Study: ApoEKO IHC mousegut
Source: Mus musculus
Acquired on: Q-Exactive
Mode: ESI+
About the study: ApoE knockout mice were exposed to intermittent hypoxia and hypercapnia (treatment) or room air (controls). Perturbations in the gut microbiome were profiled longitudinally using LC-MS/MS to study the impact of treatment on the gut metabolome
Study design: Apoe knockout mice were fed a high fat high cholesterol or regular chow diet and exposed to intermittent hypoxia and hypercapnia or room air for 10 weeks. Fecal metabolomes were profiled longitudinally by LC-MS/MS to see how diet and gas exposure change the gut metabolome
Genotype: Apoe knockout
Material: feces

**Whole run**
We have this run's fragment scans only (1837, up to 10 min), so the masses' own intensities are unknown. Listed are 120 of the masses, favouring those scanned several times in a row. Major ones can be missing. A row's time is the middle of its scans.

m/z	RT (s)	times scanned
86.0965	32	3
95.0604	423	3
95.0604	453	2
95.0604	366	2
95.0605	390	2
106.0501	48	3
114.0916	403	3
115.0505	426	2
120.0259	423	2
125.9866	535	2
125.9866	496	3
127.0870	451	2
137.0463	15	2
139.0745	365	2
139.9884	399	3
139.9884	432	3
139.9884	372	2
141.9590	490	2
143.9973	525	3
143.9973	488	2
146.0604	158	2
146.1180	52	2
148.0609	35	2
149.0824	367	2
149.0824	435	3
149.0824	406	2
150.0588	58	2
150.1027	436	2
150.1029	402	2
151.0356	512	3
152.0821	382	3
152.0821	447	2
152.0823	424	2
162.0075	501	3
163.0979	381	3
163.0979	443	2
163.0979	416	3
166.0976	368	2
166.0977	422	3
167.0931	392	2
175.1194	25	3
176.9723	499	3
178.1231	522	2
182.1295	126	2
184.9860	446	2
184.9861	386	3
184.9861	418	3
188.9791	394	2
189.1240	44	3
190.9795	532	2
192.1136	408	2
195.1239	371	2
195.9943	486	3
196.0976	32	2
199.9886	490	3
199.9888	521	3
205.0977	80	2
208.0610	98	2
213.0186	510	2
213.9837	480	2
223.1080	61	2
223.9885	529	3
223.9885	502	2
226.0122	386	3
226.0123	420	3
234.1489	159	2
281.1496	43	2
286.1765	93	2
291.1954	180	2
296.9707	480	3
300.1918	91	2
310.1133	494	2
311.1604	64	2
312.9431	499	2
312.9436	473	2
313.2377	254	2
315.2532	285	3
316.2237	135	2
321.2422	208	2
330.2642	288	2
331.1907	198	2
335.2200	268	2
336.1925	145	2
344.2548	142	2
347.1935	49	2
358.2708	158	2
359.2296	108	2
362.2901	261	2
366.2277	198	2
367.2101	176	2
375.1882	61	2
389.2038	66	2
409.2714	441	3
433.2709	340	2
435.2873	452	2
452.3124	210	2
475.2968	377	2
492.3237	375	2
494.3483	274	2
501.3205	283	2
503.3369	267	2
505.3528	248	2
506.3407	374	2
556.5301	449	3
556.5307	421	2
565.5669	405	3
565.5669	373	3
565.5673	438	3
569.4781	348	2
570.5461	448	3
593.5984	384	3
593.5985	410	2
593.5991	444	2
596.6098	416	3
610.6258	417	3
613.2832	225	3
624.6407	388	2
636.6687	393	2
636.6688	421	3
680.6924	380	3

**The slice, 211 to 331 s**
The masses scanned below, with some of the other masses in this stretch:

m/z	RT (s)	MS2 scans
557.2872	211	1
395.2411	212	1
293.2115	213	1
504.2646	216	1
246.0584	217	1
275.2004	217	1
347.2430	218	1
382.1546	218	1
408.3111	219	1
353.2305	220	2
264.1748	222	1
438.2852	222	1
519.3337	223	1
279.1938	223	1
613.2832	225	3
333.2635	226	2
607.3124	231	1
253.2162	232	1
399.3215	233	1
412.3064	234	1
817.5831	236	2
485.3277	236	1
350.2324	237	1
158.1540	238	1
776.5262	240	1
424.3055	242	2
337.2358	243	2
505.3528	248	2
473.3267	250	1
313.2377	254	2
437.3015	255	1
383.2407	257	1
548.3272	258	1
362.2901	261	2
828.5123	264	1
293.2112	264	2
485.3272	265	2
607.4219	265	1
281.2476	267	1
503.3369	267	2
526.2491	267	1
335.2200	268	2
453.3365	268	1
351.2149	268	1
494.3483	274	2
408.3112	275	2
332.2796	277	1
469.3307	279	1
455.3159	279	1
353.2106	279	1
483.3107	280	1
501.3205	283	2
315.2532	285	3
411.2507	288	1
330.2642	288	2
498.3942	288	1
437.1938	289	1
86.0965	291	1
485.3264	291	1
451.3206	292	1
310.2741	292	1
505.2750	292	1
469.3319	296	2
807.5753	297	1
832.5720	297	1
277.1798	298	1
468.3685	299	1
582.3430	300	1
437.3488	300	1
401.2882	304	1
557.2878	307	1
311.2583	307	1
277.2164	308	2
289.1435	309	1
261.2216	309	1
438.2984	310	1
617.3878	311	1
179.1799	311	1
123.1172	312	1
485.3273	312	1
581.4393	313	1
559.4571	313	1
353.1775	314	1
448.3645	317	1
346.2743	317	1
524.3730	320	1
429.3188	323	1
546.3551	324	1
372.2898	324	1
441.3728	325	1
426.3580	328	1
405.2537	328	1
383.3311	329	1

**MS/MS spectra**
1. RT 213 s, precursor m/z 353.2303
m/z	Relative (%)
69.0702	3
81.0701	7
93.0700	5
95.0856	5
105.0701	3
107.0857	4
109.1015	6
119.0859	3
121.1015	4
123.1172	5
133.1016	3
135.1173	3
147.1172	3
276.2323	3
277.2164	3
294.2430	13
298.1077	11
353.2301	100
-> Ion formula probably C18H34NaO5+.
Peak assignments:
m/z 69.0702 C5H9+
m/z 81.0701 C6H9+
m/z 93.0700 C7H9+
m/z 95.0856 C7H11+
m/z 105.0701 C8H9+
m/z 107.0857 C8H11+
m/z 109.1015 C8H13+
m/z 119.0859 C9H11+
m/z 121.1015 C9H13+
m/z 123.1172 C9H15+
m/z 133.1016 C10H13+
m/z 135.1173 C10H15+
m/z 147.1172 C11H15+
m/z 277.2164 C18H29O2+
m/z 353.2301 precursor

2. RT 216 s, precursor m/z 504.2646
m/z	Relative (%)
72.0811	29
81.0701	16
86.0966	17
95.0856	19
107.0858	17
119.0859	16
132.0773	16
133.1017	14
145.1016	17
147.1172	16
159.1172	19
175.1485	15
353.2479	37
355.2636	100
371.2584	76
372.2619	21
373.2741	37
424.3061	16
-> Ion formula probably C24H42NO8S+.
Peak assignments:
m/z 81.0701 C6H9+
m/z 95.0856 C7H11+
m/z 107.0858 C8H11+
m/z 119.0859 C9H11+
m/z 133.1017 C10H13+
m/z 145.1016 C11H13+
m/z 147.1172 C11H15+
m/z 159.1172 C12H15+
m/z 175.1485 C13H19+
m/z 424.3061 C24H42NO5+

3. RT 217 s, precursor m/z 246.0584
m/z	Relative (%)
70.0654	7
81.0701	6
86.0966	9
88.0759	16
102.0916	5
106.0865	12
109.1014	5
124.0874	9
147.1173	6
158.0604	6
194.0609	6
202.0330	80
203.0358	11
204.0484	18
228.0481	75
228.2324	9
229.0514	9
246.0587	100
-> Ion formula probably C13H12NO2S+.
Peak assignments:
m/z 158.0604 C10H8NO+
m/z 194.0609 C13H8NO+
m/z 202.0330 C11H8NOS+
m/z 204.0484 C11H10NOS+
m/z 228.0481 C13H10NOS+
m/z 246.0587 precursor

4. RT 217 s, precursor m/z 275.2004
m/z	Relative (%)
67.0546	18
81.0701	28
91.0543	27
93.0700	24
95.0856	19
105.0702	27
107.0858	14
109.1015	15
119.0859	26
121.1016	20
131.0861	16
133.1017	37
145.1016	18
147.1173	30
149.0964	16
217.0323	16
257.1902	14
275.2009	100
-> Ion formula C18H27O2+; adduct and structure open. May be an in-source fragment.
Peak assignments:
m/z 67.0546 C5H7+
m/z 81.0701 C6H9+
m/z 91.0543 C7H7+
m/z 93.0700 C7H9+
m/z 95.0856 C7H11+
m/z 105.0702 C8H9+
m/z 107.0858 C8H11+
m/z 109.1015 C8H13+
m/z 119.0859 C9H11+
m/z 121.1016 C9H13+
m/z 131.0861 C10H11+
m/z 133.1017 C10H13+
m/z 145.1016 C11H13+
m/z 147.1173 C11H15+
m/z 149.0964 C10H13O+
m/z 257.1902 C18H25O+
m/z 275.2009 precursor

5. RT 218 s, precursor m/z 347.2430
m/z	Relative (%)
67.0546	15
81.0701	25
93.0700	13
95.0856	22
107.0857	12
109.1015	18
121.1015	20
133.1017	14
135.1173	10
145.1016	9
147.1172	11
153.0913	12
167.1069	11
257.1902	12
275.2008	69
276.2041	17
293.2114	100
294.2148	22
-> Likely formula C18H34O6 ([M+H]+, ion C18H35O6+).
Peak assignments:
m/z 67.0546 C5H7+
m/z 81.0701 C6H9+
m/z 93.0700 C7H9+
m/z 95.0856 C7H11+
m/z 107.0857 C8H11+
m/z 109.1015 C8H13+
m/z 121.1015 C9H13+
m/z 133.1017 C10H13+
m/z 135.1173 C10H15+
m/z 145.1016 C11H13+
m/z 147.1172 C11H15+
m/z 153.0913 C9H13O2+
m/z 167.1069 C10H15O2+
m/z 257.1902 C18H25O+
m/z 275.2008 C18H27O2+
m/z 293.2114 C18H29O3+

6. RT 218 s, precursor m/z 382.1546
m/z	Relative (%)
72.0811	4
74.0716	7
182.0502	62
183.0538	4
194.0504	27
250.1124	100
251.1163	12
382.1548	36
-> Likely CSc1nc(NCC=C(C)C)c2ncn(C3OC(CO)C(O)C3O)c2n1 (C16H23N5O4S, [M+H]+).
Peak assignments:
m/z 72.0811 C4H10N+
m/z 182.0502 C6H8N5S+
m/z 194.0504 C7H8N5S+
m/z 250.1124 C11H16N5S+
m/z 382.1548 precursor
Chance of each structure for C16H23N5O4S [M+H]+:
CSc1nc(NCC=C(C)C)c2ncn(C3OC(CO)C(O)C3O)c2n1 0.74
none of these 0.26

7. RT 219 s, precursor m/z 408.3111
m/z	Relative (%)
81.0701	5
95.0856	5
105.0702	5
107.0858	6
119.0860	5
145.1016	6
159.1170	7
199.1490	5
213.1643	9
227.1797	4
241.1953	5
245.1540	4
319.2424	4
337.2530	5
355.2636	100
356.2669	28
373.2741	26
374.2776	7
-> Tentatively 7alpha-hydroxy-3-oxo-5beta-cholan-24-oate, CC(CCC(=O)O)C1CCC2C3C(O)CC4CC(=O)CCC4(C)C3CCC12C or a related isomer (C24H38O4, [M+NH4]+).
Peak assignments:
m/z 81.0701 C6H9+
m/z 95.0856 C7H11+
m/z 105.0702 C8H9+
m/z 107.0858 C8H11+
m/z 119.0860 C9H11+
m/z 145.1016 C11H13+
m/z 159.1170 C12H15+
m/z 199.1490 C15H19+
m/z 213.1643 C16H21+
m/z 319.2424 C24H31+
m/z 337.2530 C24H33O+
m/z 355.2636 C24H35O2+
m/z 373.2741 C24H37O3+

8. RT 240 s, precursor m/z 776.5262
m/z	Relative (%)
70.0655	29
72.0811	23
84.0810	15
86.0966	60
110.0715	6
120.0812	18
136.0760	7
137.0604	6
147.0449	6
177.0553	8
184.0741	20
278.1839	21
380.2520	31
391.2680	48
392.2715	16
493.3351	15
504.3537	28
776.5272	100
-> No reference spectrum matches. No confident formula. Fragments with one fitting formula: 137.0604 C8H9O2+, 136.0760 C8H10NO+, 120.0812 C8H10N+, 110.0715 C5H8N3+, 86.0966 C5H12N+, 84.0810 C5H10N+, 72.0811 C4H10N+, 70.0655 C4H8N+.

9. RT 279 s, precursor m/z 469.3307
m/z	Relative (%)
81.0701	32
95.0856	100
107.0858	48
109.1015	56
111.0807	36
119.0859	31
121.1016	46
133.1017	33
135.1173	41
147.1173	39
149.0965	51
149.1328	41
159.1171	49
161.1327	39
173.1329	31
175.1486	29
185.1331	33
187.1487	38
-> Ion formula C30H45O4+; adduct and structure open.
Peak assignments:
m/z 81.0701 C6H9+
m/z 95.0856 C7H11+
m/z 107.0858 C8H11+
m/z 109.1015 C8H13+
m/z 111.0807 C7H11O+
m/z 119.0859 C9H11+
m/z 121.1016 C9H13+
m/z 133.1017 C10H13+
m/z 135.1173 C10H15+
m/z 147.1173 C11H15+
m/z 149.0965 C10H13O+
m/z 149.1328 C11H17+
m/z 159.1171 C12H15+
m/z 161.1327 C12H17+
m/z 173.1329 C13H17+
m/z 175.1486 C13H19+
m/z 185.1331 C14H17+
m/z 187.1487 C14H19+

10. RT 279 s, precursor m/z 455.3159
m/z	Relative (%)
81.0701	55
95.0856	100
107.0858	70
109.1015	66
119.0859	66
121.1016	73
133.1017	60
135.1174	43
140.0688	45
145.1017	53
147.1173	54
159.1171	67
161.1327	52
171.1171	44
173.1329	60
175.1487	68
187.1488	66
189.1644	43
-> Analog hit: Asiatic Acid | CC1CCC2(C(=O)O)CCC3(C)C(=CCC4C5(C)CC(O)C(O)C(C)(CO)C5CCC43C)C2C1C | [M+H-H2O]+ | delta -16.0313 | -CH4. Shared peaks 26, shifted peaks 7. Ion formula C29H43O4+. The formula is firmer than the structure.
Peak assignments:
m/z 81.0701 C6H9+
m/z 95.0856 C7H11+
m/z 107.0858 C8H11+
m/z 109.1015 C8H13+
m/z 119.0859 C9H11+
m/z 121.1016 C9H13+
m/z 133.1017 C10H13+
m/z 135.1174 C10H15+
m/z 145.1017 C11H13+
m/z 147.1173 C11H15+
m/z 159.1171 C12H15+
m/z 161.1327 C12H17+
m/z 171.1171 C13H15+
m/z 173.1329 C13H17+
m/z 175.1487 C13H19+
m/z 187.1488 C14H19+
m/z 189.1644 C14H21+

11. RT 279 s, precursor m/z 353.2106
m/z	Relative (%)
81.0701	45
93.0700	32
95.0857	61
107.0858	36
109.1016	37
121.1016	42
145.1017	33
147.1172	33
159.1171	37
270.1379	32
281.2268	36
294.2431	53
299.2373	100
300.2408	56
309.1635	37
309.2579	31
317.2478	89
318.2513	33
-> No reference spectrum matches. No confident formula. Fragments with one fitting formula: 159.1171 C12H15+, 147.1172 C11H15+, 145.1017 C11H13+, 121.1016 C9H13+, 109.1016 C8H13+, 107.0858 C8H11+, 95.0857 C7H11+, 93.0700 C7H9+, 81.0701 C6H9+.

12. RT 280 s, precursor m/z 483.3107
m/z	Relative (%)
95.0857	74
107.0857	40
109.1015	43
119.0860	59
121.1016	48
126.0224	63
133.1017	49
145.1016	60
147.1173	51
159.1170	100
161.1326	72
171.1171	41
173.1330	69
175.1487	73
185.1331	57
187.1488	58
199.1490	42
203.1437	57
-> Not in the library, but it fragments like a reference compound (C#CCOC(=O)C1(C)CCC2(C)CCC3(C)C(=C2C1)CC(=O)C1C2(C)CCC(OC(C)=O)C(C)(C)C2CCC13C) offset by -68.0626 = -C5H8. (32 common, 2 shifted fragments) Likely C30H42O5, observed as [M+H]+. The scaffold is a hypothesis.
Peak assignments:
m/z 95.0857 C7H11+
m/z 107.0857 C8H11+
m/z 109.1015 C8H13+
m/z 119.0860 C9H11+
m/z 121.1016 C9H13+
m/z 133.1017 C10H13+
m/z 145.1016 C11H13+
m/z 147.1173 C11H15+
m/z 159.1170 C12H15+
m/z 161.1326 C12H17+
m/z 171.1171 C13H15+
m/z 173.1330 C13H17+
m/z 175.1487 C13H19+
m/z 185.1331 C14H17+
m/z 187.1488 C14H19+
m/z 199.1490 C15H19+
m/z 203.1437 C14H19O+

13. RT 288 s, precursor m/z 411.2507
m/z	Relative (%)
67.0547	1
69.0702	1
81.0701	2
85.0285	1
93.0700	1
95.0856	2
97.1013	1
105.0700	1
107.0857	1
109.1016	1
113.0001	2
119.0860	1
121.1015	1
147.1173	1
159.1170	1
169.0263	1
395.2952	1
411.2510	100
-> Ion formula probably C24H36NaO4+. A better scan would help confirm this.
Peak assignments:
m/z 67.0547 C5H7+
m/z 69.0702 C5H9+
m/z 81.0701 C6H9+
m/z 85.0285 C4H5O2+
m/z 93.0700 C7H9+
m/z 95.0856 C7H11+
m/z 97.1013 C7H13+
m/z 105.0700 C8H9+
m/z 107.0857 C8H11+
m/z 109.1016 C8H13+
m/z 119.0860 C9H11+
m/z 121.1015 C9H13+
m/z 147.1173 C11H15+
m/z 159.1170 C12H15+
m/z 169.0263 C9H6NaO2+
m/z 411.2510 precursor

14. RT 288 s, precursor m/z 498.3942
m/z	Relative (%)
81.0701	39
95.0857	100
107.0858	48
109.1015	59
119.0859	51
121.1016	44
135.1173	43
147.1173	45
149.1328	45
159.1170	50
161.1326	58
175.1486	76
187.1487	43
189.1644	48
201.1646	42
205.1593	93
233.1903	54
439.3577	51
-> Ion formula C32H52NO3+; adduct and structure open.
Peak assignments:
m/z 81.0701 C6H9+
m/z 95.0857 C7H11+
m/z 107.0858 C8H11+
m/z 109.1015 C8H13+
m/z 119.0859 C9H11+
m/z 121.1016 C9H13+
m/z 135.1173 C10H15+
m/z 147.1173 C11H15+
m/z 149.1328 C11H17+
m/z 159.1170 C12H15+
m/z 161.1326 C12H17+
m/z 175.1486 C13H19+
m/z 187.1487 C14H19+
m/z 189.1644 C14H21+
m/z 201.1646 C15H21+
m/z 205.1593 C14H21O+
m/z 233.1903 C16H25O+
m/z 439.3577 C30H47O2+

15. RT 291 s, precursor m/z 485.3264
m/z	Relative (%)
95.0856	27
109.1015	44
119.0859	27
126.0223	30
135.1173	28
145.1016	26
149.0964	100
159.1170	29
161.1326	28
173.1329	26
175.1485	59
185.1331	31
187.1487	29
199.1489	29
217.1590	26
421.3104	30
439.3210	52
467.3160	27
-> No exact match. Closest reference: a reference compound, C=C(C)C1CCC2(C(=O)O)CCC3(C)C(CCC4C5(C)CCC(=O)C(C)(C)C5C(O)CC43C)C12 ([M+H]+ 471.3469), shifted by +13.9793 (+O -H2). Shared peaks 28, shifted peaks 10. Ion C30H45O5+, neutral C30H44O5. Suggests CH2 oxidized to a carbonyl. The link is tentative.
Peak assignments:
m/z 95.0856 C7H11+
m/z 109.1015 C8H13+
m/z 119.0859 C9H11+
m/z 135.1173 C10H15+
m/z 145.1016 C11H13+
m/z 149.0964 C10H13O+
m/z 159.1170 C12H15+
m/z 161.1326 C12H17+
m/z 173.1329 C13H17+
m/z 175.1485 C13H19+
m/z 185.1331 C14H17+
m/z 187.1487 C14H19+
m/z 199.1489 C15H19+
m/z 217.1590 C15H21O+
m/z 421.3104 C29H41O2+
m/z 467.3160 C30H43O4+

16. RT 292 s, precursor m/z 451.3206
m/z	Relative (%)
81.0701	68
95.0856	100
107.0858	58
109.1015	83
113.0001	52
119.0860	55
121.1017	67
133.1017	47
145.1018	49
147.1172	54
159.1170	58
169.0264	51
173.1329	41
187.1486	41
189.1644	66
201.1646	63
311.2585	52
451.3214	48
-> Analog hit: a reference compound | CC(=CCCC(C)C1CCC2(C)C3=CCC4C(C)(C)C(=O)CCC4(C)C3CCC12C)C(=O)O | [M+H]+ | delta -4.0313 | -H4. 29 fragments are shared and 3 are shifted. Ion C30H43O3+, neutral C30H42O3. Likely change: four fewer hydrogens (two more double bonds or rings). The link is tentative.
Peak assignments:
m/z 81.0701 C6H9+
m/z 95.0856 C7H11+
m/z 107.0858 C8H11+
m/z 109.1015 C8H13+
m/z 119.0860 C9H11+
m/z 121.1017 C9H13+
m/z 133.1017 C10H13+
m/z 145.1018 C11H13+
m/z 147.1172 C11H15+
m/z 159.1170 C12H15+
m/z 173.1329 C13H17+
m/z 187.1486 C14H19+
m/z 189.1644 C14H21+
m/z 201.1646 C15H21+
m/z 451.3214 precursor

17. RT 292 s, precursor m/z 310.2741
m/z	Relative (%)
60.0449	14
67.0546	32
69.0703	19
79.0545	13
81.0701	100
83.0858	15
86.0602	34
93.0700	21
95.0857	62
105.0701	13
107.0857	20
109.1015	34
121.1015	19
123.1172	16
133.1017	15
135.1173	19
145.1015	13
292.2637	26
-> Ion formula C19H36NO2+; adduct and structure open.
Peak assignments:
m/z 60.0449 C2H6NO+
m/z 67.0546 C5H7+
m/z 69.0703 C5H9+
m/z 79.0545 C6H7+
m/z 81.0701 C6H9+
m/z 83.0858 C6H11+
m/z 86.0602 C4H8NO+
m/z 93.0700 C7H9+
m/z 95.0857 C7H11+
m/z 105.0701 C8H9+
m/z 107.0857 C8H11+
m/z 109.1015 C8H13+
m/z 121.1015 C9H13+
m/z 123.1172 C9H15+
m/z 133.1017 C10H13+
m/z 135.1173 C10H15+
m/z 145.1015 C11H13+
m/z 292.2637 C19H34NO+

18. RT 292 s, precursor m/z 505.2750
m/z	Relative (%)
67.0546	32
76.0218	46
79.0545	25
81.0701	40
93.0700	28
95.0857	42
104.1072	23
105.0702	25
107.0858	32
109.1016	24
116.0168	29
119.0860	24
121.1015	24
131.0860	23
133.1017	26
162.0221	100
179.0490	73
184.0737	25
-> Ion formula probably C27H41N2O5S+.
Peak assignments:
m/z 67.0546 C5H7+
m/z 76.0218 C2H6NS+
m/z 79.0545 C6H7+
m/z 81.0701 C6H9+
m/z 93.0700 C7H9+
m/z 95.0857 C7H11+
m/z 104.1072 C5H14NO+
m/z 105.0702 C8H9+
m/z 107.0858 C8H11+
m/z 109.1016 C8H13+
m/z 116.0168 C4H6NOS+
m/z 119.0860 C9H11+
m/z 121.1015 C9H13+
m/z 131.0860 C10H11+
m/z 133.1017 C10H13+
m/z 162.0221 C5H8NO3S+

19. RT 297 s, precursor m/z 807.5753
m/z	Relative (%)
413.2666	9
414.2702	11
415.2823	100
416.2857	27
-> Ion formula C48H80NaO8+; adduct and structure open.
Peak assignments:
m/z 413.2666 C24H38NaO4+
m/z 415.2823 C24H40NaO4+

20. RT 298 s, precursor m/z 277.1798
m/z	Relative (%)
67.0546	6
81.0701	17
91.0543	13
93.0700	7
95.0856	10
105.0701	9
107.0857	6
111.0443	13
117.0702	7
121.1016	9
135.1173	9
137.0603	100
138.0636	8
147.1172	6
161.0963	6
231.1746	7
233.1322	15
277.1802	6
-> Ion formula C17H25O3+; adduct and structure open.
Peak assignments:
m/z 67.0546 C5H7+
m/z 81.0701 C6H9+
m/z 91.0543 C7H7+
m/z 93.0700 C7H9+
m/z 95.0856 C7H11+
m/z 105.0701 C8H9+
m/z 107.0857 C8H11+
m/z 111.0443 C6H7O2+
m/z 117.0702 C9H9+
m/z 121.1016 C9H13+
m/z 135.1173 C10H15+
m/z 137.0603 C8H9O2+
m/z 147.1172 C11H15+
m/z 161.0963 C11H13O+
m/z 231.1746 C16H23O+
m/z 277.1802 precursor

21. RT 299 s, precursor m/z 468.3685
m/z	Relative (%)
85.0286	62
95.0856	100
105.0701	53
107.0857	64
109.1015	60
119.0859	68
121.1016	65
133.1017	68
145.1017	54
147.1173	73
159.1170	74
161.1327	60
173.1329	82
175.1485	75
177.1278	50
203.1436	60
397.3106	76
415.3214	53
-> Ion formula C27H50NO5+; adduct and structure open.
Peak assignments:
m/z 85.0286 C4H5O2+
m/z 95.0856 C7H11+
m/z 105.0701 C8H9+
m/z 107.0857 C8H11+
m/z 109.1015 C8H13+
m/z 119.0859 C9H11+
m/z 121.1016 C9H13+
m/z 133.1017 C10H13+
m/z 145.1017 C11H13+
m/z 147.1173 C11H15+
m/z 159.1170 C12H15+
m/z 161.1327 C12H17+
m/z 173.1329 C13H17+
m/z 175.1485 C13H19+
m/z 177.1278 C12H17O+
m/z 203.1436 C14H19O+
m/z 397.3106 C27H41O2+
m/z 415.3214 C27H43O3+

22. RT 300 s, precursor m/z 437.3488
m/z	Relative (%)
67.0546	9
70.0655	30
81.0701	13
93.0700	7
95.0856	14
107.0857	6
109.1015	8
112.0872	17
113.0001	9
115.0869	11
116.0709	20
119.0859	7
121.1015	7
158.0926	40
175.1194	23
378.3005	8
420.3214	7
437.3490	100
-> Likely formula C24H44N4O3 ([M+H]+, ion C24H45N4O3+).
Peak assignments:
m/z 67.0546 C5H7+
m/z 70.0655 C4H8N+
m/z 81.0701 C6H9+
m/z 93.0700 C7H9+
m/z 95.0856 C7H11+
m/z 107.0857 C8H11+
m/z 109.1015 C8H13+
m/z 112.0872 C5H10N3+
m/z 115.0869 C5H11N2O+
m/z 116.0709 C5H10NO2+
m/z 119.0859 C9H11+
m/z 121.1015 C9H13+
m/z 158.0926 C6H12N3O2+
m/z 175.1194 C6H15N4O2+
m/z 378.3005 C23H40NO3+
m/z 437.3490 precursor

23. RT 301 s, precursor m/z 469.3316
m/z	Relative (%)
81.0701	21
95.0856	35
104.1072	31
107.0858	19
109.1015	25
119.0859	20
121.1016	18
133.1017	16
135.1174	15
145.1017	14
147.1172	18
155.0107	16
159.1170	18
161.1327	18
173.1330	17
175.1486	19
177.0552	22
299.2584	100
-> Ion formula C30H45O4+; adduct and structure open.
Peak assignments:
m/z 81.0701 C6H9+
m/z 95.0856 C7H11+
m/z 107.0858 C8H11+
m/z 109.1015 C8H13+
m/z 119.0859 C9H11+
m/z 121.1016 C9H13+
m/z 133.1017 C10H13+
m/z 135.1174 C10H15+
m/z 145.1017 C11H13+
m/z 147.1172 C11H15+
m/z 159.1170 C12H15+
m/z 161.1327 C12H17+
m/z 173.1330 C13H17+
m/z 175.1486 C13H19+
m/z 177.0552 C10H9O3+
m/z 299.2584 C18H35O3+

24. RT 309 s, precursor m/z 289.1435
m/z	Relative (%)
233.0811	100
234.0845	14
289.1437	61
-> Ion formula C17H21O4+; adduct and structure open.
Peak assignments:
m/z 233.0811 C13H13O4+
m/z 289.1437 precursor

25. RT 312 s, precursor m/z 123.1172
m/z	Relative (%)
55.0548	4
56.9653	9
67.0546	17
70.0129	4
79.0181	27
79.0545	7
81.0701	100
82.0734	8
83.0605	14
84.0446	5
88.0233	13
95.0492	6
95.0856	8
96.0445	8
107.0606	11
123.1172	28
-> Ion formula C9H15+; adduct and structure open.
Peak assignments:
m/z 55.0548 C4H7+
m/z 67.0546 C5H7+
m/z 79.0545 C6H7+
m/z 81.0701 C6H9+
m/z 95.0856 C7H11+
m/z 123.1172 precursor

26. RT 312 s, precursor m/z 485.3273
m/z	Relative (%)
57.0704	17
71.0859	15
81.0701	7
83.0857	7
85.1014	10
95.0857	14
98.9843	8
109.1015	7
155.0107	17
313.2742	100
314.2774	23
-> Ion formula C30H45O5+; adduct and structure open.
Peak assignments:
m/z 57.0704 C4H9+
m/z 71.0859 C5H11+
m/z 81.0701 C6H9+
m/z 83.0857 C6H11+
m/z 85.1014 C6H13+
m/z 95.0857 C7H11+
m/z 109.1015 C8H13+
m/z 313.2742 C19H37O3+

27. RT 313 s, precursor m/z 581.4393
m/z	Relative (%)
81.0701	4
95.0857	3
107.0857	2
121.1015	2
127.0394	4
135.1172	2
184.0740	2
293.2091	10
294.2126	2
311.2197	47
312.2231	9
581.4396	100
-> Likely formula C32H62O7 ([M+Na]+, ion C32H62NaO7+).
Peak assignments:
m/z 81.0701 C6H9+
m/z 95.0857 C7H11+
m/z 107.0857 C8H11+
m/z 121.1015 C9H13+
m/z 127.0394 C6H7O3+
m/z 135.1172 C10H15+
m/z 293.2091 C16H30NaO3+
m/z 311.2197 C16H32NaO4+
m/z 581.4396 precursor

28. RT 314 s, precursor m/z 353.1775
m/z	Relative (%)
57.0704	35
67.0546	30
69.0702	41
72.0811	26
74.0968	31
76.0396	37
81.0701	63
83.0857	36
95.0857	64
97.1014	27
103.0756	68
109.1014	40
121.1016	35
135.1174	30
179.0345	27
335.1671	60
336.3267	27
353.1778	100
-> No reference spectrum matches. No confident formula. Losses from the precursor: H2O to 335.1671. Fragments with one fitting formula: 135.1174 C10H15+, 121.1016 C9H13+, 109.1014 C8H13+, 103.0756 C5H11O2+, 97.1014 C7H13+, 95.0857 C7H11+, 83.0857 C6H11+, 81.0701 C6H9+, 76.0396 C2H6NO2+, 74.0968 C4H12N+, 72.0811 C4H10N+, 69.0702 C5H9+, 67.0546 C5H7+, 57.0704 C4H9+.

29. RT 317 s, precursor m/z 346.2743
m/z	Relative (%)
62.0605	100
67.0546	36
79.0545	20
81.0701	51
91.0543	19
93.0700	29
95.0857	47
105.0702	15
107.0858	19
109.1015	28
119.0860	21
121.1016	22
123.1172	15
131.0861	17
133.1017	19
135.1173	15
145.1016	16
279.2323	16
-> NAE 20:5, C22H35NO2, [M+H]+; N-acylethanolamine by its class-specific fragments.
Peak assignments:
m/z 62.0605 C2H8NO+
m/z 67.0546 C5H7+
m/z 79.0545 C6H7+
m/z 81.0701 C6H9+
m/z 91.0543 C7H7+
m/z 93.0700 C7H9+
m/z 95.0857 C7H11+
m/z 105.0702 C8H9+
m/z 107.0858 C8H11+
m/z 109.1015 C8H13+
m/z 119.0860 C9H11+
m/z 121.1016 C9H13+
m/z 123.1172 C9H15+
m/z 131.0861 C10H11+
m/z 133.1017 C10H13+
m/z 135.1173 C10H15+
m/z 145.1016 C11H13+
m/z 279.2323 C18H31O2+

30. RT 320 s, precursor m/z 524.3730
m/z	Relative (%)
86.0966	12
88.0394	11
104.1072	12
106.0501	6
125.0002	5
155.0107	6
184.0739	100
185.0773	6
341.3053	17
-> Lipid: LPC 18:0 (C26H54NO7P, [M+H]+). Branching and the place of the chain on the backbone are not determined.
Peak assignments:
m/z 86.0966 C5H12N+
m/z 88.0394 C3H6NO2+
m/z 104.1072 C5H14NO+
m/z 106.0501 C3H8NO3+
m/z 125.0002 C2H6O4P+
m/z 155.0107 C3H8O5P+
m/z 184.0739 C5H15NO4P+
m/z 341.3053 C21H41O3+

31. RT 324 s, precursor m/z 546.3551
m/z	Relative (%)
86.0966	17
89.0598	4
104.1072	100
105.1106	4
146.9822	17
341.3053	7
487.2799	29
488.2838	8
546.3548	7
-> Comes out with scan 30, and together they fit one molecule, C26H54NO7P, as [M+H]+ there and [M+Na]+ here. Lipid LPC 18:0 (C26H54NO7P, [M+Na]+), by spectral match.
Peak assignments:
m/z 86.0966 C5H12N+
m/z 104.1072 C5H14NO+
m/z 146.9822 C2H5NaO4P+
m/z 341.3053 C21H41O3+
m/z 487.2799 C23H45NaO7P+
m/z 546.3548 precursor

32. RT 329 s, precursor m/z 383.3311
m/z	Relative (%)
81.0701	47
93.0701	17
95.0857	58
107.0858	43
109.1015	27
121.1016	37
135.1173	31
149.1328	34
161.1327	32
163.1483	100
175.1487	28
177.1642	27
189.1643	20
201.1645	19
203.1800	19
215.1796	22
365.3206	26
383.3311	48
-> Ion formula C27H43O+; adduct and structure open.
Peak assignments:
m/z 81.0701 C6H9+
m/z 93.0701 C7H9+
m/z 95.0857 C7H11+
m/z 107.0858 C8H11+
m/z 109.1015 C8H13+
m/z 121.1016 C9H13+
m/z 135.1173 C10H15+
m/z 149.1328 C11H17+
m/z 161.1327 C12H17+
m/z 163.1483 C12H19+
m/z 175.1487 C13H19+
m/z 177.1642 C13H21+
m/z 189.1643 C14H21+
m/z 201.1645 C15H21+
m/z 203.1800 C15H23+
m/z 215.1796 C16H23+
m/z 365.3206 C27H41+
m/z 383.3311 precursor

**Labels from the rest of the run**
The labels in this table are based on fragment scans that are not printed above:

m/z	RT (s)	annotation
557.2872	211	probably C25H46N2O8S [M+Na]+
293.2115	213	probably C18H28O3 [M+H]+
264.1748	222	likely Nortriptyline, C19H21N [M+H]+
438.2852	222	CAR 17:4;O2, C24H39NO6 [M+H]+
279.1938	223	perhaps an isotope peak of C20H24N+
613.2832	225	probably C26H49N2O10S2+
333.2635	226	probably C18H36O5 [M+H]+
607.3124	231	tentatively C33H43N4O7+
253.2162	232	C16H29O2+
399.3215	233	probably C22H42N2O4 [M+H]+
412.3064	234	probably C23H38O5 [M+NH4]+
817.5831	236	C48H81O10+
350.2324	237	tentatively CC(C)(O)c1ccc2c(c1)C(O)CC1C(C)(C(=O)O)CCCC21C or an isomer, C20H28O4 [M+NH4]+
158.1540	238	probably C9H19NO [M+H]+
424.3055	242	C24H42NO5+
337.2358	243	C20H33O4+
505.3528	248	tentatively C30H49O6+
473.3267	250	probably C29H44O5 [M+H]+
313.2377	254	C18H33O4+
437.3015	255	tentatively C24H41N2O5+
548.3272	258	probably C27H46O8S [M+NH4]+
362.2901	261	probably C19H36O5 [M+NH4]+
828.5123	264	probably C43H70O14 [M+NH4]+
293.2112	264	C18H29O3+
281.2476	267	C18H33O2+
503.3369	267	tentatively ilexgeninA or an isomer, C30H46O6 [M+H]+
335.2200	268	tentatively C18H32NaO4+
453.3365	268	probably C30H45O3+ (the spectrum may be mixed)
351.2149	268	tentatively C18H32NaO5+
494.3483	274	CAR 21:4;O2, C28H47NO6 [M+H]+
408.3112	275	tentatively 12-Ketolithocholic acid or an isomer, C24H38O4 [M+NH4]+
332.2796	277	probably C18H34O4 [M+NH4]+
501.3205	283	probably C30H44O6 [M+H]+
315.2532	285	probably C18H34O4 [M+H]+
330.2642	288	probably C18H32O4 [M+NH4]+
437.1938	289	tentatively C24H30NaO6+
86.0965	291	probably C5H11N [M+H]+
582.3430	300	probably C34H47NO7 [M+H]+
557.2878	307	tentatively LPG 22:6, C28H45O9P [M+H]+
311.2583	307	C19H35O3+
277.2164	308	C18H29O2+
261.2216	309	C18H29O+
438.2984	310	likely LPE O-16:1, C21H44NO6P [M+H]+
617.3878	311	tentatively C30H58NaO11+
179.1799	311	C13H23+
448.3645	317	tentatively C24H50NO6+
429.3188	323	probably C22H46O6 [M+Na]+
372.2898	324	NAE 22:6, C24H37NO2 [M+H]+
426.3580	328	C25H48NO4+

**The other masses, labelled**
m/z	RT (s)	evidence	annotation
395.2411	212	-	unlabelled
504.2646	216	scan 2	tentatively C24H42NO8S+
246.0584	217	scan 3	tentatively C13H12NO2S+
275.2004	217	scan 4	C18H27O2+
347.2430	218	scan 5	probably C18H34O6 [M+H]+
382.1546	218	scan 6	likely CSc1nc(NCC=C(C)C)c2ncn(C3OC(CO)C(O)C3O)c2n1, C16H23N5O4S [M+H]+
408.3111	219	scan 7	tentatively 7alpha-hydroxy-3-oxo-5beta-cholan-24-oate or an isomer, C24H38O4 [M+NH4]+
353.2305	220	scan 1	tentatively C18H34NaO5+
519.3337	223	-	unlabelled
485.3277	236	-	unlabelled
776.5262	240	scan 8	unlabelled
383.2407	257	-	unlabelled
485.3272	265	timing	probably [M+H-H2O]+ of the molecule that gives 503.3369 (tentatively ilexgeninA or an isomer)
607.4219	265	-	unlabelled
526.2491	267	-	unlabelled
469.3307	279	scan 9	C30H45O4+
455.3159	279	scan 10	C29H43O4+
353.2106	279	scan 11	unlabelled
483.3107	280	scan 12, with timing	probably [M+H-H2O]+ of the molecule that gives 501.3205 (C30H44O6)
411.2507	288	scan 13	tentatively C24H36NaO4+
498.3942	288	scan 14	C32H52NO3+
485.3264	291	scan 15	probably C30H44O5 [M+H]+
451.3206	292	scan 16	probably C30H42O3 [M+H]+
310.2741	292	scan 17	C19H36NO2+
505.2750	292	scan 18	tentatively C27H41N2O5S+
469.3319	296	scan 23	C30H45O4+
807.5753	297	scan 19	C48H80NaO8+
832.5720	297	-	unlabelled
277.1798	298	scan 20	C17H25O3+
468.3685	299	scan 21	C27H50NO5+
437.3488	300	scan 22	probably C24H44N4O3 [M+H]+
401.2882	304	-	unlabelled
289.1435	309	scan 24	C17H21O4+
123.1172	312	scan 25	C9H15+
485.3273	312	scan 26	C30H45O5+
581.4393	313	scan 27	probably C32H62O7 [M+Na]+
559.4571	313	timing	probably [M+H]+ of the molecule that gives 581.4393 (C32H62O7)
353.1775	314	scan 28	unlabelled
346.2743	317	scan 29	NAE 20:5, C22H35NO2 [M+H]+
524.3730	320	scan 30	LPC 18:0, C26H54NO7P [M+H]+
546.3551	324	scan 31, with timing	probably [M+Na]+ of the molecule that gives 524.3730 (LPC 18:0)
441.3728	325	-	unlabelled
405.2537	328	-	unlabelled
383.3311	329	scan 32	C27H43O+

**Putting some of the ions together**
- At 267 s, 2 masses probably come from one molecule, tentatively ilexgeninA or an isomer (C30H46O6): 503.3369 [M+H]+ and 485.3272 [M+H-H2O]+.
- At 283 s, 2 masses probably come from one molecule, C30H44O6: 501.3205 [M+H]+ and 483.3107 [M+H-H2O]+.
- At 313 s, 2 masses probably come from one molecule, C32H62O7: 581.4393 [M+Na]+ and 559.4571 [M+H]+.
- At 320 s, 2 masses probably come from one molecule, LPC 18:0 (C26H54NO7P): 524.3730 [M+H]+ and 546.3551 [M+Na]+.